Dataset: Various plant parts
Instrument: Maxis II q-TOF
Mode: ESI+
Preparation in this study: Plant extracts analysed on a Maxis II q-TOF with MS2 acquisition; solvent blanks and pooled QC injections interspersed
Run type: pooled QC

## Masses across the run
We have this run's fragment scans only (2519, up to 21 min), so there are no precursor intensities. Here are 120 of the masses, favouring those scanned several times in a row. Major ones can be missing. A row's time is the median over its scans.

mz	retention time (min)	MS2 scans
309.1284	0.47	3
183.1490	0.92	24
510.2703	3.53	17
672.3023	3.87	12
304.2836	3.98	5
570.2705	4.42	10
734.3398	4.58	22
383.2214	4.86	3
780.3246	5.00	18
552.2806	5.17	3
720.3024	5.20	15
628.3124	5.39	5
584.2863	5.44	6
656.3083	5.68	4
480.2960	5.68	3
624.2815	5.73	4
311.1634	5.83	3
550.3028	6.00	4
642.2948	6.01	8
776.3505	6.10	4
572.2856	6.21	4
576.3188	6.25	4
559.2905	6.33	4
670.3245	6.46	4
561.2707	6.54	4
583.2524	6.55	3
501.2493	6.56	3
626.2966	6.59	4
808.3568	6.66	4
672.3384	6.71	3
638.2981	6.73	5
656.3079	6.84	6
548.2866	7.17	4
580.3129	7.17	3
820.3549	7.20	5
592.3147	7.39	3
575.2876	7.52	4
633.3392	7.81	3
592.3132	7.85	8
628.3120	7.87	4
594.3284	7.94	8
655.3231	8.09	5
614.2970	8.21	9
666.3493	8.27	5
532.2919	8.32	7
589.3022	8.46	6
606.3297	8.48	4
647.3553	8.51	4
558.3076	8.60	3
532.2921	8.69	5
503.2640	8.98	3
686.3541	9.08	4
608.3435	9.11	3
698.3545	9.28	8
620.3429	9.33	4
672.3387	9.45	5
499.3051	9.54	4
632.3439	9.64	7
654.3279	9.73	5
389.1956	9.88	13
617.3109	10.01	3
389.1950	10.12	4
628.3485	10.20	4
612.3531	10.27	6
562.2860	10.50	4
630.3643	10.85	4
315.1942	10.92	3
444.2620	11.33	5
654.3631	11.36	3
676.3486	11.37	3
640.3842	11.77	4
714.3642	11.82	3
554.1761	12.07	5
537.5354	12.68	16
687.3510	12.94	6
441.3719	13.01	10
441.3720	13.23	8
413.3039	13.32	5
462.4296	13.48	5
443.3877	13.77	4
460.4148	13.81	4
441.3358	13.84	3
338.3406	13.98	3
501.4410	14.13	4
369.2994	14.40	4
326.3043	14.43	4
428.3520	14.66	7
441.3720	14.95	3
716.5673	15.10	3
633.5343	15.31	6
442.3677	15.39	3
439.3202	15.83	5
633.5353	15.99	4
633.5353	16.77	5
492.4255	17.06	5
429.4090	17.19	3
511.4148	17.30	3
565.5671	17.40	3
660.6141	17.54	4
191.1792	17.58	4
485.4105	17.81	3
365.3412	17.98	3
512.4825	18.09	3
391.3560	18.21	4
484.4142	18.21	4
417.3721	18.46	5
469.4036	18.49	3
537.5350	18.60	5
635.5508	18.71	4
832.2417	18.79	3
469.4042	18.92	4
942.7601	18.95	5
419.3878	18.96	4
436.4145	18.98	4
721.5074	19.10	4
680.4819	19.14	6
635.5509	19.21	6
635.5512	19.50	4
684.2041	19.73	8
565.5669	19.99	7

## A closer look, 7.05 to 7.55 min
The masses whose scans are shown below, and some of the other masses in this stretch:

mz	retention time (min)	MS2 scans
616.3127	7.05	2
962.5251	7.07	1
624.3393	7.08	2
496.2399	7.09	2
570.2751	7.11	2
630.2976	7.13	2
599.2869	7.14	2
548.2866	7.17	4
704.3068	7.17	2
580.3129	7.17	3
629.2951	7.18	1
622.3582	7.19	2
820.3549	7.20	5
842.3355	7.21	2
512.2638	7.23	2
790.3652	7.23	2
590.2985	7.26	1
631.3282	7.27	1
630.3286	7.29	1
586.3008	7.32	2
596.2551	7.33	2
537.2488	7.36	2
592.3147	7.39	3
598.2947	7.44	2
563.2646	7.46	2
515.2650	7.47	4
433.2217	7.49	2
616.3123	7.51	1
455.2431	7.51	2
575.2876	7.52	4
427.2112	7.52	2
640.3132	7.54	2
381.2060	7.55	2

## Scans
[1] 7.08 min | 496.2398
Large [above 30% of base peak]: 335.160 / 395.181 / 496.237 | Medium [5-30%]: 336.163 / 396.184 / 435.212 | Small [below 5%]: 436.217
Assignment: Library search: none. Ranked ion formulas (unconfirmed): C21H38NO12+ 0.25.

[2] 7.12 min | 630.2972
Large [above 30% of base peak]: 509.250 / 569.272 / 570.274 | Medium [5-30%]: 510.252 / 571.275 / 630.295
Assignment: Ion C32H46NaO11+, likely [M+Na]+ of C32H46O11; structure open. The selected precursor is its M+1 isotope peak. Estimated probability 0.76.

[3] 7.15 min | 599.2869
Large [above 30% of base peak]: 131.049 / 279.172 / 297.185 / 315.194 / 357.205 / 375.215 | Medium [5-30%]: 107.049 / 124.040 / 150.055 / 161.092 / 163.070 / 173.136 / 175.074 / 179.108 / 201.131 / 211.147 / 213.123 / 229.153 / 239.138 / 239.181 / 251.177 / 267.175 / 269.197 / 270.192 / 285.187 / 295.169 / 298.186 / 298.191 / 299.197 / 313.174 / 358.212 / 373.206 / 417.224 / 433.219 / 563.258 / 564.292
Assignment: Tentative composition C33H43O10+. This ion alone may not settle the call. Estimated probability 0.80.
Annotated peaks: 107.049 C7H7O+; 131.049 C9H7O+; 175.074 C11H11O2+; 211.147 C16H19+; 239.181 C18H23+; 251.177 C19H23+; 267.175 C19H23O+; 279.172 C20H23O+; 285.187 C19H25O2+; 295.169 C20H23O2+; 297.185 C20H25O2+; 315.194 C20H27O3+; 357.205 C22H29O4+; 373.206 C15H33O10+; 375.215 C22H31O5+; 563.258 C33H39O8+

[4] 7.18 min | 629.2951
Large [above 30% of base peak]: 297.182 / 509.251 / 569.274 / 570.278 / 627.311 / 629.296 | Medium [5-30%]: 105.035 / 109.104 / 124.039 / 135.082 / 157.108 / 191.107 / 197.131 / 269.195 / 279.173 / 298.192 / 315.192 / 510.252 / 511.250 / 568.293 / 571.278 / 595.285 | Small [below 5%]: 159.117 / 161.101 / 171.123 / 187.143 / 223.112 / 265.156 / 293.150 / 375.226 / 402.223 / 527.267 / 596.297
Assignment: Ion C32H46NaO11+, likely [M+Na]+ of C32H46O11; structure open. Estimated probability 0.81.
Annotated peaks: 105.035 C7H5O+; 159.117 C12H15+; 191.107 C12H15O2+; 223.112 C16H15O+; 375.226 C24H32NaO2+; 527.267 C30H39O8+; 629.296 precursor

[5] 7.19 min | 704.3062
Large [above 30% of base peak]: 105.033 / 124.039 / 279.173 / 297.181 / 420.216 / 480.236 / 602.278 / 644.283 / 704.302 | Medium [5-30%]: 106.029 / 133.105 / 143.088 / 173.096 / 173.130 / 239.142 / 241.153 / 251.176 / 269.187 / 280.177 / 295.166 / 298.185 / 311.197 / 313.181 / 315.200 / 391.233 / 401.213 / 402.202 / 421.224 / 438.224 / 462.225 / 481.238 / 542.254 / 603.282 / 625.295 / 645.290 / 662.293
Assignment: Ion C39H46NO11+, likely [M+H]+ of C39H45NO11; structure open. Estimated probability 0.82.
Annotated peaks: 105.033 C7H5O+; 106.029 C6H4NO+; 124.039 C6H6NO2+; 173.096 C12H13O+; 239.142 C17H19O+; 251.176 C19H23+; 269.187 C19H25O+; 279.173 C20H23O+; 295.166 C20H23O2+; 297.181 C20H25O2+; 311.197 C21H27O2+; 313.181 C20H25O3+; 391.233 C19H35O8+; 420.216 C26H30NO4+; 462.225 C28H32NO5+; 480.236 C28H34NO6+; 542.254 C33H36NO6+; 602.278 C35H40NO8+; 644.283 C37H42NO9+; 662.293 C37H44NO10+; 704.302 precursor

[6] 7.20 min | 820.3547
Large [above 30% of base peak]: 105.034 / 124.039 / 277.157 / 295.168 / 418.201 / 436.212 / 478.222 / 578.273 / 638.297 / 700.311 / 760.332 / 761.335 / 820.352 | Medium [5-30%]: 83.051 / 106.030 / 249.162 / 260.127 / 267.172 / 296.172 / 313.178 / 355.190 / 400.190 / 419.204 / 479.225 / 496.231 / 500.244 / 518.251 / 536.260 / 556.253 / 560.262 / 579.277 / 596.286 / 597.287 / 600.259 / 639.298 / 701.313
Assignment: Ion C44H54NO14+, likely [M+H]+ of C44H53NO14; structure open. Estimated probability 0.80.
Annotated peaks: 105.034 C7H5O+; 106.030 C6H4NO+; 124.039 C6H6NO2+; 249.162 C19H21+; 260.127 C15H18NO3+; 267.172 C19H23O+; 277.157 C20H21O+; 295.168 C20H23O2+; 313.178 C20H25O3+; 355.190 C22H27O4+; 400.190 C26H26NO3+; 418.201 C26H28NO4+; 496.231 C28H34NO7+; 518.251 C31H36NO6+; 536.260 C31H38NO7+; 560.262 C33H38NO7+; 638.297 C35H44NO10+; 700.311 C40H46NO10+; 760.332 C42H50NO12+; 820.352 precursor

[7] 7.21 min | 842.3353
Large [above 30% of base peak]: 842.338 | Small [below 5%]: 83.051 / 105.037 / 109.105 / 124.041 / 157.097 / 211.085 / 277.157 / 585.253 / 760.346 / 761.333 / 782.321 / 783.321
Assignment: Appears at about the same time as scan 6, and together they fit one molecule, C44H53NO14, as [M+H]+ there and [M+Na]+ here. That would make the ion C44H53NNaO14+.

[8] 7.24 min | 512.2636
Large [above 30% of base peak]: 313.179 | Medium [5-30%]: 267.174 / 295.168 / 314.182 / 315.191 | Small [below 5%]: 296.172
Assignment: Tentative composition C29H38NO7+. This ion alone may not settle the call. Estimated probability 0.82.
Annotated peaks: 267.174 C19H23O+; 295.168 C20H23O2+; 313.179 C20H25O3+; 315.191 C20H27O3+

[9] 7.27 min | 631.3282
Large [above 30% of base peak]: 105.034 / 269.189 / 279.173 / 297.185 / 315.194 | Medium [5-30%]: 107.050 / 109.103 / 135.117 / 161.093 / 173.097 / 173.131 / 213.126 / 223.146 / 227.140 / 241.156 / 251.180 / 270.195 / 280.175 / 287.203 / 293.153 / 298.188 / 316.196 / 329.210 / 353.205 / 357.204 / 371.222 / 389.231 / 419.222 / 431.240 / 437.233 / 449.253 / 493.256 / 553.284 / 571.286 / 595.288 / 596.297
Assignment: Tentative composition C33H47N2O10+. This ion alone may not settle the call. Estimated probability 0.65.
Annotated peaks: 105.034 C7H5O+; 107.050 C7H7O+; 109.103 C8H13+; 135.117 C10H15+; 161.093 C6H13N2O3+; 173.097 C12H13O+; 173.131 C13H17+; 213.126 C15H17O+; 227.140 C11H19N2O3+; 251.180 C19H23+; 269.189 C19H25O+; 287.203 C19H27O2+; 293.153 C20H21O2+; 297.185 C20H25O2+; 353.205 C18H29N2O5+; 371.222 C23H31O4+; 571.286 C32H43O9+

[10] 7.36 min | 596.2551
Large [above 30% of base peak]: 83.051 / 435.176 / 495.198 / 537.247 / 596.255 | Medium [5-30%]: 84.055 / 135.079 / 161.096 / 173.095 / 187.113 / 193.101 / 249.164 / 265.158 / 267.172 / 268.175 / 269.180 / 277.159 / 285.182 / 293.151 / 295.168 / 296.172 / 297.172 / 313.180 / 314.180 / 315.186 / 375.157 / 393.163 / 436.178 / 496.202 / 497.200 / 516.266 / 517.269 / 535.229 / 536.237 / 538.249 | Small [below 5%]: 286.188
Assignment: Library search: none. Ranked ion formulas (unconfirmed): C25H42NO15+ 0.28.

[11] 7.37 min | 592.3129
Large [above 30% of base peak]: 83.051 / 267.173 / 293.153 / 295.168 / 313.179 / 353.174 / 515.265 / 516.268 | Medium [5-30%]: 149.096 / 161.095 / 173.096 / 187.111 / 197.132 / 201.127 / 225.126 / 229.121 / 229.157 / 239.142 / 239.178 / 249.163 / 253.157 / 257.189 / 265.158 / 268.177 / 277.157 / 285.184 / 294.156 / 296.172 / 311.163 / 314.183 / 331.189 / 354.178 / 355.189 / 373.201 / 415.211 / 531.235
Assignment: Ion C31H46NO10+, likely [M+NH4]+ of C31H42O10; structure open. A better scan would help confirm this. Estimated probability 0.89.
Annotated peaks: 149.096 C10H13O+; 161.095 C11H13O+; 173.096 C12H13O+; 187.111 C13H15O+; 197.132 C15H17+; 201.127 C14H17O+; 225.126 C16H17O+; 229.121 C15H17O2+; 229.157 C16H21O+; 239.142 C17H19O+; 239.178 C18H23+; 249.163 C19H21+; 253.157 C18H21O+; 257.189 C18H25O+; 265.158 C19H21O+; 267.173 C19H23O+; 277.157 C20H21O+; 285.184 C19H25O2+; 293.153 C20H21O2+; 295.168 C20H23O2+; 311.163 C20H23O3+; 313.179 C20H25O3+; 331.189 C20H27O4+; 353.174 C22H25O4+; 355.189 C22H27O4+; 373.201 C22H29O5+; 415.211 C24H31O6+; 515.265 C29H39O8+

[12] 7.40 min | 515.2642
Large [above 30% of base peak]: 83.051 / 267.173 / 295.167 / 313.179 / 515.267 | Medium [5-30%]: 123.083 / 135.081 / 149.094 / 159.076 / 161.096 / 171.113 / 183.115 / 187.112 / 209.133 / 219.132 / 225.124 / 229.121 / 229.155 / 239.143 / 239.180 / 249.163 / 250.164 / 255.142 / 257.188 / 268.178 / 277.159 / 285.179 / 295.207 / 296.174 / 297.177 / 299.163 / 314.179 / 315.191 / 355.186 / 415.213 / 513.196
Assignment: Tentative composition C29H39O8+. Estimated probability 0.80. Class: Prenol lipids.
Annotated peaks: 135.081 C9H11O+; 149.094 C10H13O+; 161.096 C11H13O+; 183.115 C14H15+; 187.112 C13H15O+; 209.133 C16H17+; 229.121 C15H17O2+; 239.143 C17H19O+; 239.180 C18H23+; 249.163 C19H21+; 255.142 C10H23O7+; 257.188 C18H25O+; 267.173 C19H23O+; 277.159 C20H21O+; 295.167 C20H23O2+; 295.207 C21H27O+; 299.163 C19H23O3+; 313.179 C20H25O3+; 355.186 C22H27O4+; 415.213 C24H31O6+; 515.267 precursor

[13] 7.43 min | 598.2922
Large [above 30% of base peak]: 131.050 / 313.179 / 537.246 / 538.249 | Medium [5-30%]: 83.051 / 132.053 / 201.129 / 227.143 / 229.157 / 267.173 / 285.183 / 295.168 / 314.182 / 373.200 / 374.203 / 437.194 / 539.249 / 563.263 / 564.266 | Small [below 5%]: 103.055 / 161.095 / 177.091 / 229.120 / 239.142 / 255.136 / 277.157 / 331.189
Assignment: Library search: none. Ranked ion formulas (unconfirmed): C40H40NO4+ 0.11.

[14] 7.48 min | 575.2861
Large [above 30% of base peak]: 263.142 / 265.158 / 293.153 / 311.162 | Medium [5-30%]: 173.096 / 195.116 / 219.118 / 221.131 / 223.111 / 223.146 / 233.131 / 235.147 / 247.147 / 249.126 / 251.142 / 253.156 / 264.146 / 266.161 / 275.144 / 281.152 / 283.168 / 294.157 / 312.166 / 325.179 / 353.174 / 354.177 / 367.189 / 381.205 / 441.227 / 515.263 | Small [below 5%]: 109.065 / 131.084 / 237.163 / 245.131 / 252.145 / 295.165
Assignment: Tentative composition C31H43O10+. This ion alone may not settle the call. Estimated probability 0.65.
Annotated peaks: 109.065 C7H9O+; 131.084 C10H11+; 173.096 C12H13O+; 195.116 C15H15+; 219.118 C17H15+; 221.131 C17H17+; 223.111 C16H15O+; 223.146 C17H19+; 233.131 C18H17+; 235.147 C18H19+; 237.163 C18H21+; 245.131 C19H17+; 247.147 C19H19+; 249.126 C18H17O+; 251.142 C18H19O+; 253.156 C18H21O+; 263.142 C19H19O+; 265.158 C19H21O+; 275.144 C20H19O+; 281.152 C19H21O2+; 283.168 C19H23O2+; 293.153 C20H21O2+; 295.165 C20H23O2+; 311.162 C20H23O3+; 325.179 C21H25O3+; 353.174 C22H25O4+; 367.189 C23H27O4+; 381.205 C24H29O4+; 441.227 C26H33O6+; 515.263 C29H39O8+

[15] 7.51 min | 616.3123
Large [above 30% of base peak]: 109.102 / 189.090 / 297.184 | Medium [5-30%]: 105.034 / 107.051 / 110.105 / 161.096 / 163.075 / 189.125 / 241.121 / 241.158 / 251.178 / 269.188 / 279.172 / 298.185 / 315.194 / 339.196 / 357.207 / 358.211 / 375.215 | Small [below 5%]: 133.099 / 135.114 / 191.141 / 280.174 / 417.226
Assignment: Ion C33H46NO10+, likely [M+NH4]+ of C33H42O10; structure open. Estimated probability 0.88.
Annotated peaks: 105.034 C7H5O+; 109.102 C8H13+; 161.096 C11H13O+; 163.075 C10H11O2+; 189.090 C12H13O2+; 189.125 C13H17O+; 191.141 C13H19O+; 241.121 C16H17O2+; 241.158 C17H21O+; 251.178 C19H23+; 269.188 C19H25O+; 279.172 C20H23O+; 297.184 C20H25O2+; 315.194 C20H27O3+; 339.196 C22H27O3+; 375.215 C22H31O5+; 417.226 C24H33O6+

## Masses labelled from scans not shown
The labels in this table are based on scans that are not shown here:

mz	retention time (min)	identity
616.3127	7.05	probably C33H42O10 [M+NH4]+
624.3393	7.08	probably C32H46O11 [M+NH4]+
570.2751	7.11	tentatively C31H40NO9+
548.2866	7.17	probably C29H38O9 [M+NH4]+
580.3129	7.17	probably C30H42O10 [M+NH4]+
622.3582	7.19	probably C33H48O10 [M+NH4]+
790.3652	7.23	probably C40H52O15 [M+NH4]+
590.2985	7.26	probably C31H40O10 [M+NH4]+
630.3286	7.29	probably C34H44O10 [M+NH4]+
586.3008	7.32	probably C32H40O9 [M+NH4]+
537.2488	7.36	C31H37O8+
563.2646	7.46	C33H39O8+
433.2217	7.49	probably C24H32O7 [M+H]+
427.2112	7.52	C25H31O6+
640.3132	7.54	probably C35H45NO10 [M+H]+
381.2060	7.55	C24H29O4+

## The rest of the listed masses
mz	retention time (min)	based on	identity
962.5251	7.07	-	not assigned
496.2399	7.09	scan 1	not assigned
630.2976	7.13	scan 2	perhaps an isotope peak of C32H46NaO11+
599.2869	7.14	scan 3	tentatively C33H43O10+
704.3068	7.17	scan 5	probably C39H45NO11 [M+H]+
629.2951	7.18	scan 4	probably C32H46O11 [M+Na]+
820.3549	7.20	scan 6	probably C44H53NO14 [M+H]+
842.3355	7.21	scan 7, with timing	probably [M+Na]+ of the molecule that gives 820.3549 (C44H53NO14)
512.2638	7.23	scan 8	tentatively C29H38NO7+
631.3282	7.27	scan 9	tentatively C33H47N2O10+
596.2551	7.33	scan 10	not assigned
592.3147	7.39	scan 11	probably C31H42O10 [M+NH4]+
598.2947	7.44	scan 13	not assigned
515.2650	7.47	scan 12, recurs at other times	tentatively C29H39O8+ (perhaps background, or a peak's tail)
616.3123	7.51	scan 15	probably C33H42O10 [M+NH4]+
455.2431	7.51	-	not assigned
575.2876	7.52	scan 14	tentatively C31H43O10+

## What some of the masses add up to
- At 7.20 min, 2 masses probably come from one molecule, C44H53NO14: 820.3549 [M+H]+ and 842.3355 [M+Na]+.